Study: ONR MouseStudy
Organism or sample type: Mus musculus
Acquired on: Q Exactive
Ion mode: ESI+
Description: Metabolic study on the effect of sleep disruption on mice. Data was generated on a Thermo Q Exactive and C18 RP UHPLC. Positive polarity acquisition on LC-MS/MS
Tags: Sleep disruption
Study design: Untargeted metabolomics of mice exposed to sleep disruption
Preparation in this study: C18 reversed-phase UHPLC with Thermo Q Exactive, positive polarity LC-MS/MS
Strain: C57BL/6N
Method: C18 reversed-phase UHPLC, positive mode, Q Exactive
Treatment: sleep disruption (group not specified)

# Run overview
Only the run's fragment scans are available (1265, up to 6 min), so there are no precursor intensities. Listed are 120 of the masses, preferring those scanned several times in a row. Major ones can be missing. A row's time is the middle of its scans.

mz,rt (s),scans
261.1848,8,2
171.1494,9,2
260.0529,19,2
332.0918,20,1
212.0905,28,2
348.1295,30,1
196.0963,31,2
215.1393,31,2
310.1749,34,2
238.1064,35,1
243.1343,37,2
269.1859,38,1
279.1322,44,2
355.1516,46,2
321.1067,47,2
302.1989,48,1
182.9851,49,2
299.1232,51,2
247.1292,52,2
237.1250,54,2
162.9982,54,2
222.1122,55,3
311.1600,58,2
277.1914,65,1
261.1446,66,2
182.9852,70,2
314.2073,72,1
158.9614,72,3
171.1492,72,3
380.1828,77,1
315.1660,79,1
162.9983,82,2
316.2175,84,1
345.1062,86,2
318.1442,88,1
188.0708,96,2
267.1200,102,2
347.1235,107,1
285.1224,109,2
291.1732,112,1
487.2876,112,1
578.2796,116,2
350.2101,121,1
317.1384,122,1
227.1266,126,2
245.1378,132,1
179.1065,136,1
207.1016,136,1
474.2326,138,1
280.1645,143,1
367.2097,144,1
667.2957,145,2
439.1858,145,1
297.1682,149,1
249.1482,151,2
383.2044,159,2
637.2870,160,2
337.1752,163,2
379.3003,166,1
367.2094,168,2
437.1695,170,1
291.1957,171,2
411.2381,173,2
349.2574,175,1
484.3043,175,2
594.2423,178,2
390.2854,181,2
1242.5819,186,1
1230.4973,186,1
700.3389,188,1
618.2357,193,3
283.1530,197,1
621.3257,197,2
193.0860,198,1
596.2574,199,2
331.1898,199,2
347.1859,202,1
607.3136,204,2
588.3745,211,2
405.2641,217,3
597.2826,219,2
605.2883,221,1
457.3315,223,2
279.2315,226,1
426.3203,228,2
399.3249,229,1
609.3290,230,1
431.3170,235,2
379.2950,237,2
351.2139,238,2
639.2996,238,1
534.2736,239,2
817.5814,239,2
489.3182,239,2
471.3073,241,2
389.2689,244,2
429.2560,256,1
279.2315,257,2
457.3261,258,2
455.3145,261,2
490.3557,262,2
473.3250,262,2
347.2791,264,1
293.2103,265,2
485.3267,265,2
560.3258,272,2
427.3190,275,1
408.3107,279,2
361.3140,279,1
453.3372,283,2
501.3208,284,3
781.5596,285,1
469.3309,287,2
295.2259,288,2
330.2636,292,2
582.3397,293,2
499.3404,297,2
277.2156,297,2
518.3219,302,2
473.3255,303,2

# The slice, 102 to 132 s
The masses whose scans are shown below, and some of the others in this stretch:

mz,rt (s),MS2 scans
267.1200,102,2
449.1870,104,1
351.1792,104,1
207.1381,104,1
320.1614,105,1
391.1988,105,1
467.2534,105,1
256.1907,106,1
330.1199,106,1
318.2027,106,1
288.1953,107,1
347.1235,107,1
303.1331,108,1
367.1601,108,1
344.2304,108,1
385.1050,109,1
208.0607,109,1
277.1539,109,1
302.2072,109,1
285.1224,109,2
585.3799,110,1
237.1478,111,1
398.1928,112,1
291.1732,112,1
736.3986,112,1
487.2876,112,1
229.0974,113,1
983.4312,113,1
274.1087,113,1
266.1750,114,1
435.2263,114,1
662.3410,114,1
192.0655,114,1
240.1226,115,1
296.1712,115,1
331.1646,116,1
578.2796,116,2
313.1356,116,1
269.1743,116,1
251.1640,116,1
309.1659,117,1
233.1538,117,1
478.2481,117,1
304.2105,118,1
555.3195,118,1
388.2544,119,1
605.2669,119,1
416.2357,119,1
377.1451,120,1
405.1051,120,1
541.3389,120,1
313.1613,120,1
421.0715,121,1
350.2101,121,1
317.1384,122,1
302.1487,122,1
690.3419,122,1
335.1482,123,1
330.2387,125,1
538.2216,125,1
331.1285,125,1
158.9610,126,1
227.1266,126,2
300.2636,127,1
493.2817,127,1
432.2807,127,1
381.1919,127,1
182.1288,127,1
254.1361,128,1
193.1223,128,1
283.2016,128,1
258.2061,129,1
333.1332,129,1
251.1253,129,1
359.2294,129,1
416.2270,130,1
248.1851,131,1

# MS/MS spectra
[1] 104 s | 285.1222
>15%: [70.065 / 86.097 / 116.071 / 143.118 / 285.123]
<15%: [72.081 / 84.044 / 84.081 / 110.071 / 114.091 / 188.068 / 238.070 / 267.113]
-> Best ion formula, uncertain: C14H18N2NaO3+. Class: Carboxylic acids and derivatives.
Peak formulas, by exact mass: m/z 285.123 C14H18N2NaO3+ precursor; m/z 188.068 C9H11NNaO2+ (loss of C5H7NO); m/z 143.118 C7H15N2O+; m/z 116.071 C5H10NO2+; m/z 114.091 C6H12NO+; m/z 86.097 C5H12N+; m/z 84.081 C5H10N+; m/z 84.044 C4H6NO+; m/z 72.081 C4H10N+; m/z 70.065 C4H8N+

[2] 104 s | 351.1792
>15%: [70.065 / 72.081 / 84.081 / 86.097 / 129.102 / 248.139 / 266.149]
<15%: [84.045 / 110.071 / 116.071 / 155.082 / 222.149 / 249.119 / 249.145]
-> Small ions: 116.071 C5H10NO2+, 86.097 C5H12N+, 84.081 C5H10N+, 84.045 C4H6NO+, 72.081 C4H10N+, 70.065 C4H8N+. Commonly read as 86.097 (leucine or isoleucine immonium), 84.081 (lysine or pipecolate immonium), 70.065 (proline immonium), though other structures fit. Formula: undetermined. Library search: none.

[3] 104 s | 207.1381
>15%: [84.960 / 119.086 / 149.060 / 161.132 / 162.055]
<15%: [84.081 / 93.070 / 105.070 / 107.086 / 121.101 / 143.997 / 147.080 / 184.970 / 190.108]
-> Best ion formula, uncertain: C13H19O2+. Much of the strong signal is not assigned to this ion.

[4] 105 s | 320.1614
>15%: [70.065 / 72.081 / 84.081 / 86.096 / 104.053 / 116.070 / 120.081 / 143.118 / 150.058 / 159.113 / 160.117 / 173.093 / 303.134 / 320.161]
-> C13H26N3O4S+; most likely C13H25N3O4S as [M+H]+. No structure assigned.
Peak formulas, by exact mass: m/z 320.161 C13H26N3O4S+ precursor; m/z 173.093 C7H13N2O3+; m/z 159.113 C7H15N2O2+; m/z 150.058 C5H12NO2S+; m/z 143.118 C7H15N2O+; m/z 120.081 C8H10N+; m/z 116.070 C5H10NO2+; m/z 104.053 C4H10NS+; m/z 86.096 C5H12N+; m/z 84.081 C5H10N+; m/z 72.081 C4H10N+; m/z 70.065 C4H8N+

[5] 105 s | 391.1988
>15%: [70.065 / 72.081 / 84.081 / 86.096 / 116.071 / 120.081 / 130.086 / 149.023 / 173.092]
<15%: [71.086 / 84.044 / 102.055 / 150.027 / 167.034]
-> [M+H]+ of C19H26N4O5; a weak lead is Pro-Gln-Phe, NC(=O)CCC(NC(=O)C1CCCN1)C(=O)NC(Cc1ccccc1)C(=O)O or something close to it. This scan alone may not settle the call.
Peak formulas, by exact mass: m/z 173.092 C7H13N2O3+; m/z 167.034 C8H7O4+; m/z 149.023 C8H5O3+; m/z 130.086 C6H12NO2+; m/z 120.081 C8H10N+; m/z 116.071 C5H10NO2+; m/z 102.055 C4H8NO2+; m/z 86.096 C5H12N+; m/z 84.081 C5H10N+; m/z 84.044 C4H6NO+; m/z 72.081 C4H10N+; m/z 71.086 C5H11+; m/z 70.065 C4H8N+

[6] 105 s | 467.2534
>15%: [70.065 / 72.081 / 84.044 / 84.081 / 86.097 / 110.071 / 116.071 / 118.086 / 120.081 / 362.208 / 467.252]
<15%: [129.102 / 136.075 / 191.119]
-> Best ion formula, uncertain: C22H35N4O7+. This ion alone may not settle the call.
Peak formulas, by exact mass: m/z 467.252 C22H35N4O7+ precursor; m/z 362.208 C19H28N3O4+; m/z 191.119 C11H15N2O+; m/z 136.075 C8H10NO+; m/z 129.102 C6H13N2O+; m/z 120.081 C8H10N+; m/z 118.086 C5H12NO2+; m/z 116.071 C5H10NO2+; m/z 110.071 C5H8N3+; m/z 86.097 C5H12N+; m/z 84.081 C5H10N+; m/z 84.044 C4H6NO+; m/z 72.081 C4H10N+; m/z 70.065 C4H8N+

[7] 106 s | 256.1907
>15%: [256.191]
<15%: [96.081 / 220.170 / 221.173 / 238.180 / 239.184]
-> C14H26NO3+; most likely C14H25NO3 as [M+H]+. No structure assigned.
Peak formulas, by exact mass: m/z 256.191 C14H26NO3+ precursor; m/z 238.180 C14H24NO2+ (loss of H2O); m/z 220.170 C14H22NO+ (loss of 2 H2O); m/z 96.081 C6H10N+

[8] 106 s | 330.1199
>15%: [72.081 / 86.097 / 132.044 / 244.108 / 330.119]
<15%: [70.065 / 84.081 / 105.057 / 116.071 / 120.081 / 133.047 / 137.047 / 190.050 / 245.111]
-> Small ions: 120.081 C8H10N+, 116.071 C5H10NO2+, 86.097 C5H12N+, 84.081 C5H10N+, 72.081 C4H10N+, 70.065 C4H8N+. Commonly read as 86.097 (leucine or isoleucine immonium), though other structures fit. Formula: undetermined. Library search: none.

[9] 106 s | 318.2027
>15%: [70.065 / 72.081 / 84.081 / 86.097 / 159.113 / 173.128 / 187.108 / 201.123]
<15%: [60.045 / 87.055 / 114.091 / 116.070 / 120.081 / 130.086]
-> C14H28N3O5+; most likely C14H27N3O5 as [M+H]+. No structure assigned.
Structure candidates for C14H27N3O5 [M+H]+, most likely first: Ser-Val-Ile, CCC(C)C(NC(=O)C(NC(=O)C(N)CO)C(C)C)C(=O)O, p=0.20; Ser-Val-Leu, CC(C)CC(NC(=O)C(NC(=O)C(N)CO)C(C)C)C(=O)O, p=0.15; Ser-Leu-Val, CC(C)CC(NC(=O)C(N)CO)C(=O)NC(C(=O)O)C(C)C, p=0.07; other, p=0.58
Peak formulas, by exact mass: m/z 201.123 C9H17N2O3+; m/z 187.108 C8H15N2O3+; m/z 173.128 C8H17N2O2+; m/z 159.113 C7H15N2O2+; m/z 130.086 C6H12NO2+; m/z 120.081 C8H10N+; m/z 116.070 C5H10NO2+; m/z 114.091 C6H12NO+; m/z 87.055 C3H7N2O+; m/z 86.097 C5H12N+; m/z 84.081 C5H10N+; m/z 72.081 C4H10N+; m/z 70.065 C4H8N+; m/z 60.045 C2H6NO+

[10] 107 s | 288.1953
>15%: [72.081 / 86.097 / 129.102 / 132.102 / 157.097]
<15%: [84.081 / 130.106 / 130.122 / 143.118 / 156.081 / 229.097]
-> Small ions: 156.081 C11H10N+, 86.097 C5H12N+, 84.081 C5H10N+, 72.081 C4H10N+. Commonly read as 86.097 (leucine or isoleucine immonium), though other structures fit. Formula: undetermined. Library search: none.

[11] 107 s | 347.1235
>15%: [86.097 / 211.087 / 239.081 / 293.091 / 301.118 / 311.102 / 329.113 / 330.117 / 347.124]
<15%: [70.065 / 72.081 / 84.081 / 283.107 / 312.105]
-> Best ion formula, uncertain: C17H19N2O6+.
Structure candidates for C17H18N2O6 [M+H]+, most likely first: O=C(O)c1cc2c([nH]c3ccccc32)c(C(O)CC(O)C(O)CO)n1 (in silico), p=0.11; other, p=0.89
Peak formulas, by exact mass: m/z 347.124 C17H19N2O6+ precursor; m/z 329.113 C17H17N2O5+ (loss of H2O); m/z 311.102 C17H15N2O4+ (loss of 2 H2O); m/z 301.118 C16H17N2O4+ (loss of CH2O2); m/z 293.091 C17H13N2O3+ (loss of 3 H2O); m/z 283.107 C16H15N2O3+ (loss of CH2O2 + H2O); m/z 239.081 C14H11N2O2+; m/z 211.087 C13H11N2O+; m/z 86.097 C5H12N+; m/z 84.081 C5H10N+; m/z 72.081 C4H10N+; m/z 70.065 C4H8N+

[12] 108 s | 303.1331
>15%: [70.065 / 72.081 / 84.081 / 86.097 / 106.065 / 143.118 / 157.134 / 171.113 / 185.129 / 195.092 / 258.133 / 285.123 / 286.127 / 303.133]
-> Elutes with scan 4, and the two masses fit one molecule, C13H25N3O4S, as [M+H]+ there and [M+H-NH3]+ here. From this scan alone: C16H19N2O4+; most likely C16H18N2O4 as [M+H]+. No structure assigned. This scan alone may not settle the call.
Peak formulas, by exact mass: m/z 303.133 C16H19N2O4+ precursor; m/z 285.123 C16H17N2O3+ (loss of H2O); m/z 195.092 C13H11N2+; m/z 171.113 C8H15N2O2+; m/z 106.065 C7H8N+; m/z 86.097 C5H12N+; m/z 84.081 C5H10N+; m/z 72.081 C4H10N+; m/z 70.065 C4H8N+

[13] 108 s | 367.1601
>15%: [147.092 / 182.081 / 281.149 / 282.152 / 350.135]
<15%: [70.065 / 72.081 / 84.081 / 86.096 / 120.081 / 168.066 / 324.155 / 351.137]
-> Best ion formula, uncertain: C16H23N4O6+. This scan alone may not settle the call.
Peak formulas, by exact mass: m/z 350.135 C16H20N3O6+ (loss of NH3); m/z 324.155 C15H22N3O5+ (loss of HNCO); m/z 281.149 C14H21N2O4+ (loss of C2H2N2O2); m/z 182.081 C9H12NO3+; m/z 168.066 C8H10NO3+; m/z 147.092 C9H11N2+; m/z 120.081 C8H10N+; m/z 86.096 C5H12N+; m/z 84.081 C5H10N+; m/z 72.081 C4H10N+; m/z 70.065 C4H8N+

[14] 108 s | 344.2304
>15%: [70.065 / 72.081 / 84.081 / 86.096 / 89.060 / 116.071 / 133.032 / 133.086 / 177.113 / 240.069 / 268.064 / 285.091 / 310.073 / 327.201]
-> Best ion formula, uncertain: C14H34NO8+.
Peak formulas, by exact mass: m/z 327.201 C14H31O8+ (loss of NH3); m/z 177.113 C8H17O4+; m/z 133.086 C6H13O3+; m/z 89.060 C4H9O2+

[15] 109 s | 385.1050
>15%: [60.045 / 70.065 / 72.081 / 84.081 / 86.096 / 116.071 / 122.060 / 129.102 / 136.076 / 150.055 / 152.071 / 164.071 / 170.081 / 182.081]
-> Small ions: 116.071 C5H10NO2+, 86.096 C5H12N+, 84.081 C5H10N+, 72.081 C4H10N+, 70.065 C4H8N+, 60.045 C2H6NO+. Commonly read as 86.096 (leucine or isoleucine immonium), 84.081 (lysine or pipecolate immonium), 70.065 (proline immonium), though other structures fit. Formula candidates: C16H21N2O7S+, score 0.10. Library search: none.

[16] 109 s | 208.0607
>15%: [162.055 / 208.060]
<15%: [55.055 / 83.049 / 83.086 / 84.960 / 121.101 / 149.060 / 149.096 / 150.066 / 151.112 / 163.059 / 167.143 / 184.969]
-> C10H10NO4+; most likely C10H9NO4 as [M+H]+. No structure assigned.
Peak formulas, by exact mass: m/z 208.060 C10H10NO4+ precursor; m/z 162.055 C9H8NO2+ (loss of CH2O2); m/z 149.060 C9H9O2+ (loss of CHNO2); m/z 83.049 C5H7O+; m/z 55.055 C4H7+

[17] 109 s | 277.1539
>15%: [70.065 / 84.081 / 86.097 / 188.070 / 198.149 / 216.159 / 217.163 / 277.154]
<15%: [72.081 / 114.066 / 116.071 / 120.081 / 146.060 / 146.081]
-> Best ion formula, uncertain: C15H21N2O3+.

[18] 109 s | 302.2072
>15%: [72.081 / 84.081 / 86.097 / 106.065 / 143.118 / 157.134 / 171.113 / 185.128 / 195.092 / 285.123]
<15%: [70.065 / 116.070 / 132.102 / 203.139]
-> C14H28N3O4+; most likely C14H27N3O4 as [M+H]+. No structure assigned.
Structure candidates for C14H27N3O4 [M+H]+, most likely first: Ala-Val-Ile, CCC(C)C(NC(=O)C(NC(=O)C(C)N)C(C)C)C(=O)O, p=0.17; Ala-Val-Leu, CC(C)CC(NC(=O)C(NC(=O)C(C)N)C(C)C)C(=O)O, p=0.12; other, p=0.71
Peak formulas, by exact mass: m/z 203.139 C9H19N2O3+ (loss of C5H9NO); m/z 185.128 C9H17N2O2+; m/z 171.113 C8H15N2O2+; m/z 157.134 C8H17N2O+; m/z 143.118 C7H15N2O+; m/z 132.102 C6H14NO2+; m/z 116.070 C5H10NO2+; m/z 106.065 C7H8N+; m/z 86.097 C5H12N+; m/z 84.081 C5H10N+; m/z 72.081 C4H10N+; m/z 70.065 C4H8N+

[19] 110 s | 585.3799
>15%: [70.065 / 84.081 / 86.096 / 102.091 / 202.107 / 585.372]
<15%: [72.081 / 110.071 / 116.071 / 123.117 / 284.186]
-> Small ions: 123.117 C9H15+, 116.071 C5H10NO2+, 86.096 C5H12N+, 84.081 C5H10N+, 72.081 C4H10N+, 70.065 C4H8N+. Commonly read as 86.096 (leucine or isoleucine immonium), 84.081 (lysine or pipecolate immonium), 70.065 (proline immonium), though other structures fit. Formula: undetermined. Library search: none.

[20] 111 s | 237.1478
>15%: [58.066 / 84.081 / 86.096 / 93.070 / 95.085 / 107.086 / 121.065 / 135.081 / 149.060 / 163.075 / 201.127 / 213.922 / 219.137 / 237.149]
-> Mass differences fit H2O to 219.137, 2 H2O to 201.127. Small ions: 107.086 C8H11+, 95.085 C7H11+, 93.070 C7H9+, 86.096 C5H12N+, 84.081 C5H10N+, 58.066 C3H8N+. Commonly read as 86.096 (leucine or isoleucine immonium), 84.081 (lysine or pipecolate immonium), though other structures fit. Formula: undetermined. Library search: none.

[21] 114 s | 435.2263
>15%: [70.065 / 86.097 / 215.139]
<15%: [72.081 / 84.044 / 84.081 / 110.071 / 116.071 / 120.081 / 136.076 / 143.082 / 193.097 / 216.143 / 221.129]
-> Small ions: 120.081 C8H10N+, 116.071 C5H10NO2+, 86.097 C5H12N+, 84.081 C5H10N+, 84.044 C4H6NO+, 72.081 C4H10N+, 70.065 C4H8N+. Commonly read as 86.097 (leucine or isoleucine immonium), 70.065 (proline immonium), though other structures fit. Formula: undetermined. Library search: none.

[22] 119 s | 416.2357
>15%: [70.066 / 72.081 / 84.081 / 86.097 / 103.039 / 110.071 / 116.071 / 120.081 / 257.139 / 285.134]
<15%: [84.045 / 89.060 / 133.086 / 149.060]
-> Small ions: 120.081 C8H10N+, 116.071 C5H10NO2+, 103.039 C4H7O3+, 89.060 C4H9O2+, 86.097 C5H12N+, 84.081 C5H10N+, 84.045 C4H6NO+, 72.081 C4H10N+, 70.066 C4H8N+. Commonly read as 120.081 (phenylalanine immonium), 86.097 (leucine or isoleucine immonium), 84.081 (lysine or pipecolate immonium), though other structures fit. Formula: undetermined. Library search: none.

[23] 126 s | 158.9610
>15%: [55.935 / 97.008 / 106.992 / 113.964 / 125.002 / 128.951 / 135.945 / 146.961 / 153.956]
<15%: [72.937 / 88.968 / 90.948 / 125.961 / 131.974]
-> Likely inorganic or metal-containing ion.

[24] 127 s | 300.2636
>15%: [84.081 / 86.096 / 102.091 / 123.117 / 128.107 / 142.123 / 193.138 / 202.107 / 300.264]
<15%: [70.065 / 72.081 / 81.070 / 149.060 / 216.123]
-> Small ions: 123.117 C9H15+, 86.096 C5H12N+, 84.081 C5H10N+, 81.070 C6H9+, 72.081 C4H10N+, 70.065 C4H8N+. Commonly read as 86.096 (leucine or isoleucine immonium), 84.081 (lysine or pipecolate immonium), though other structures fit. Formula: undetermined. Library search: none.

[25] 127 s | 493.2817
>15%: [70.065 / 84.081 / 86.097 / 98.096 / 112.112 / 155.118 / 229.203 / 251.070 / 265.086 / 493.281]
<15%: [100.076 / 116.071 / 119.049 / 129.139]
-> [M+H]+ of C28H36N4O4; a weak lead is O=C1C2c3cc(ccc3OC2c2ccc(O)cc2)C2CC(O)=NCCCN1CCCCNCCCN2 or something close to it.
Structure candidates for C28H36N4O4 [M+H]+, most likely first: O=C1C2c3cc(ccc3OC2c2ccc(O)cc2)C2CC(O)=NCCCN1CCCCNCCCN2, p=0.35; O=C1CC2NCCCNCCCCN(CCCN1)C(=O)C=Cc1ccc(O)c(c1)Oc1ccc2cc1, p=0.12; O=C1CC2NCCCNCCCCN(CCCN1)C(=O)C1c3c(cccc32)OC1c1ccc(O)cc1, p=0.11; O=C1CC2NCCCCNCCCN(CCCN1)C(=O)C1c3cc2ccc3OC1c1ccc(O)cc1, p=0.06; other, p=0.36
Peak formulas, by exact mass: m/z 493.281 C28H37N4O4+ precursor; m/z 265.086 C17H13O3+; m/z 251.070 C16H11O3+; m/z 229.203 C11H25N4O+; m/z 155.118 C8H15N2O+; m/z 129.139 C7H17N2+; m/z 119.049 C8H7O+; m/z 116.071 C5H10NO2+; m/z 112.112 C7H14N+; m/z 100.076 C5H10NO+; m/z 98.096 C6H12N+; m/z 86.097 C5H12N+; m/z 84.081 C5H10N+; m/z 70.065 C4H8N+

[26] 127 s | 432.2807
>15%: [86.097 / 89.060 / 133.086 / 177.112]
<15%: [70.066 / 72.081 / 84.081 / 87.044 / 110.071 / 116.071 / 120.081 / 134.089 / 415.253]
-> [M+NH4]+ of C18H38O10, probably Nonaethylene glycol, OCCOCCOCCOCCOCCOCCOCCOCCOCCO. Class: Organooxygen compounds.
Structure candidates for C18H38O10 [M+NH4]+, most likely first: Nonaethylene glycol, OCCOCCOCCOCCOCCOCCOCCOCCOCCO, p=0.83; other, p=0.17
Peak formulas, by exact mass: m/z 415.253 C18H39O10+ (loss of NH3); m/z 177.112 C8H17O4+ (*CCOCCOCCOCCO); m/z 133.086 C6H13O3+ (*CCOCCOCCO); m/z 89.060 C4H9O2+ (*CCOCCO); m/z 87.044 C4H7O2+

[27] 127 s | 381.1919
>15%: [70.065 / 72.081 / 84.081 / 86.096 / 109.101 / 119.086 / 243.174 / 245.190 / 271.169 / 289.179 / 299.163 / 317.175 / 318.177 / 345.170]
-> Mass differences fit 2 H2O to 345.170, CH2O2 + H2O to 317.175. Formula candidates: C21H25N4O3+, score 0.68. Top candidate: [M+H]+ of C21H24N4O3. Assuming C21H25N4O3+: assigned product ions: 345.170 C21H21N4O+, 317.175 C20H21N4+, 299.163 C19H23O3+, 271.169 C18H23O2+, 243.174 C17H23O+, 119.086 C9H11+, 109.101 C8H13+, 86.096 C5H12N+, 84.081 C5H10N+, 72.081 C4H10N+, 70.065 C4H8N+. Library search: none.

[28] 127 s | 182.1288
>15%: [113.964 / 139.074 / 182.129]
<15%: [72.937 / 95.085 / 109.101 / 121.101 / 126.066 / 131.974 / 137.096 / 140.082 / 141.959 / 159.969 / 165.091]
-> C9H16N3O+; most likely C9H15N3O as [M+H]+. No structure assigned.

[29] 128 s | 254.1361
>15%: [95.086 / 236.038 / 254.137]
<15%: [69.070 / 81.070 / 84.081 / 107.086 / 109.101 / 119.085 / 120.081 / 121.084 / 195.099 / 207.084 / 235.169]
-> The ion is C11H21NNaO4+. This ion alone may not settle the call.
Peak formulas, by exact mass: m/z 254.137 C11H21NNaO4+ precursor; m/z 195.099 C9H16NaO3+ (loss of C2H5NO); m/z 120.081 C8H10N+; m/z 119.085 C9H11+; m/z 109.101 C8H13+; m/z 107.086 C8H11+; m/z 95.086 C7H11+; m/z 84.081 C5H10N+; m/z 81.070 C6H9+; m/z 69.070 C5H9+

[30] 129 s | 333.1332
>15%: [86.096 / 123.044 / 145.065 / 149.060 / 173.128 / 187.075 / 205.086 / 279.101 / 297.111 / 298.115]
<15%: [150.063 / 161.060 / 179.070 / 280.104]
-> Mass differences fit 2 H2O to 297.111, 3 H2O to 279.101, C6H10O4 to 187.075. Small ions: 86.096 C5H12N+. Commonly read as 86.096 (leucine or isoleucine immonium), though other structures fit. Formula: undetermined. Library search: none.

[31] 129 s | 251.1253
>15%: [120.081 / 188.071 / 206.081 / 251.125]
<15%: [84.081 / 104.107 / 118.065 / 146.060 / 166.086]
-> Small ions: 120.081 C8H10N+, 104.107 C5H14NO+. Commonly read as 120.081 (phenylalanine immonium), though other structures fit. Formula: undetermined. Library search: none.

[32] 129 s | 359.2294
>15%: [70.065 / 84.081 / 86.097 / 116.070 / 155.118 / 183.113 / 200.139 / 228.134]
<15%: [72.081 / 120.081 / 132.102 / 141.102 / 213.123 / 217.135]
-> [M+H]+ of C16H30N4O5; a weak lead is Asn-Leu-Ile, CCC(C)C(NC(=O)C(CC(C)C)NC(=O)C(N)CC(N)=O)C(=O)O or something close to it. Class: Polypeptides.
Peak formulas, by exact mass: m/z 228.134 C10H18N3O3+; m/z 217.135 C13H17N2O+; m/z 213.123 C10H17N2O3+; m/z 200.139 C9H18N3O2+; m/z 183.113 C9H15N2O2+; m/z 155.118 C8H15N2O+; m/z 141.102 C7H13N2O+; m/z 132.102 C6H14NO2+; m/z 120.081 C8H10N+; m/z 116.070 C5H10NO2+; m/z 86.097 C5H12N+; m/z 84.081 C5H10N+; m/z 72.081 C4H10N+; m/z 70.065 C4H8N+

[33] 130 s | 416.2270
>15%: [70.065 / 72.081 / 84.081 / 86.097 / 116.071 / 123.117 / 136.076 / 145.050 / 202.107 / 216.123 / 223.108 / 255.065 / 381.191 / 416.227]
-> Best ion formula, uncertain: C20H34NO8+. This scan alone may not settle the call.
Peak formulas, by exact mass: m/z 416.227 C20H34NO8+ precursor; m/z 381.191 C20H29O7+ (loss of H2O + NH3); m/z 216.123 C10H18NO4+; m/z 202.107 C9H16NO4+; m/z 145.050 C6H9O4+; m/z 123.117 C9H15+

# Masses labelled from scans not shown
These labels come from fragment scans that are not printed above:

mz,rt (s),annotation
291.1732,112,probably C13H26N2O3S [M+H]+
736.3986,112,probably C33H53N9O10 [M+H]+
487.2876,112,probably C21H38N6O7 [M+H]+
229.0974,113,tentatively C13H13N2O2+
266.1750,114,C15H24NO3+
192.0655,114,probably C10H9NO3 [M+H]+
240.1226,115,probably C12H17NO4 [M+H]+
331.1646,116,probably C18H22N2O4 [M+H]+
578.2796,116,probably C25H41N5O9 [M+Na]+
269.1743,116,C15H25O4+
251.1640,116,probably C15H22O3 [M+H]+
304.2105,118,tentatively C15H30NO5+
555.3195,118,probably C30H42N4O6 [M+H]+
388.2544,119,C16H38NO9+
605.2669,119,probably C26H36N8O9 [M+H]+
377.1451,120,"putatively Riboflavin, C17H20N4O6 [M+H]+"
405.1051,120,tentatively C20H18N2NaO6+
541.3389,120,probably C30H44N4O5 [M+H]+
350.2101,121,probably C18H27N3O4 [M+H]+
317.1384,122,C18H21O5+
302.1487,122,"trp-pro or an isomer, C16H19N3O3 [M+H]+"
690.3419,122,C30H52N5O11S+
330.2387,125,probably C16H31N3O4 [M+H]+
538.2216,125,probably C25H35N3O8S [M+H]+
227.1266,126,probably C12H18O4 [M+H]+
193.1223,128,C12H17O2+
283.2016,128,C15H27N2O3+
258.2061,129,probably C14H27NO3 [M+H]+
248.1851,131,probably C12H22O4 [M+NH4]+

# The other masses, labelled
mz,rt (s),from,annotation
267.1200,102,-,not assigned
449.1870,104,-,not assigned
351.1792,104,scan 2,not assigned
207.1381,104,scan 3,tentatively C13H19O2+ (the spectrum may be mixed)
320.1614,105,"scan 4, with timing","probably C13H25N3O4S [M+H]+, though it may just be [M+NH4]+ of the molecule that gives 303.1331 (C16H18N2O4)"
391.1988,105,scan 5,"tentatively Pro-Gln-Phe or an isomer, C19H26N4O5 [M+H]+"
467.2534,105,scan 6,tentatively C22H35N4O7+
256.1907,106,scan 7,probably C14H25NO3 [M+H]+
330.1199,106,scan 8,not assigned
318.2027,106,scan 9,probably C14H27N3O5 [M+H]+
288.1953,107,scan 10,not assigned
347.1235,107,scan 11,tentatively C17H19N2O6+
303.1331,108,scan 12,probably C16H18N2O4 [M+H]+
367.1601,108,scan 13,tentatively C16H23N4O6+
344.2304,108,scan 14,tentatively C14H34NO8+
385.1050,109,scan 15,not assigned
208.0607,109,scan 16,probably C10H9NO4 [M+H]+
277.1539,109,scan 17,tentatively C15H21N2O3+
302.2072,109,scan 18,probably C14H27N3O4 [M+H]+
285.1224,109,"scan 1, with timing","tentatively C14H18N2NaO3+, though it may just be [M+H-H2O]+ of the molecule that gives 303.1331 (C16H18N2O4)"
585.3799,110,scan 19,not assigned
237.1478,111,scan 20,not assigned
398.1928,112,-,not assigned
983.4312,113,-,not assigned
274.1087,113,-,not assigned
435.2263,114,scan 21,not assigned
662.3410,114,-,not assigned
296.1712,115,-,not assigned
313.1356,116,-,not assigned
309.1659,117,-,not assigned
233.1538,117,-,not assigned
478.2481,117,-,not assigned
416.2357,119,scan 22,not assigned
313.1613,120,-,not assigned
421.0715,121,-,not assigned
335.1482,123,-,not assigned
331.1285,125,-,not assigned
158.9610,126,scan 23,probably an inorganic or metal-containing ion
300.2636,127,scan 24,not assigned
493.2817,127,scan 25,"tentatively O=C1C2c3cc(ccc3OC2c2ccc(O)cc2)C2CC(O)=NCCCN1CCCCNCCCN2 or an isomer, C28H36N4O4 [M+H]+"
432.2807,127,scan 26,"likely Nonaethylene glycol, C18H38O10 [M+NH4]+, usually a lab contaminant"
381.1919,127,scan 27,not assigned
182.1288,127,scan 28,probably C9H15N3O [M+H]+
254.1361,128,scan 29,probably C11H21NNaO4+
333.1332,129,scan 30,not assigned
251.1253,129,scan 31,not assigned
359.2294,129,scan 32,"tentatively Asn-Leu-Ile or an isomer, C16H30N4O5 [M+H]+"
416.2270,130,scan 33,tentatively C20H34NO8+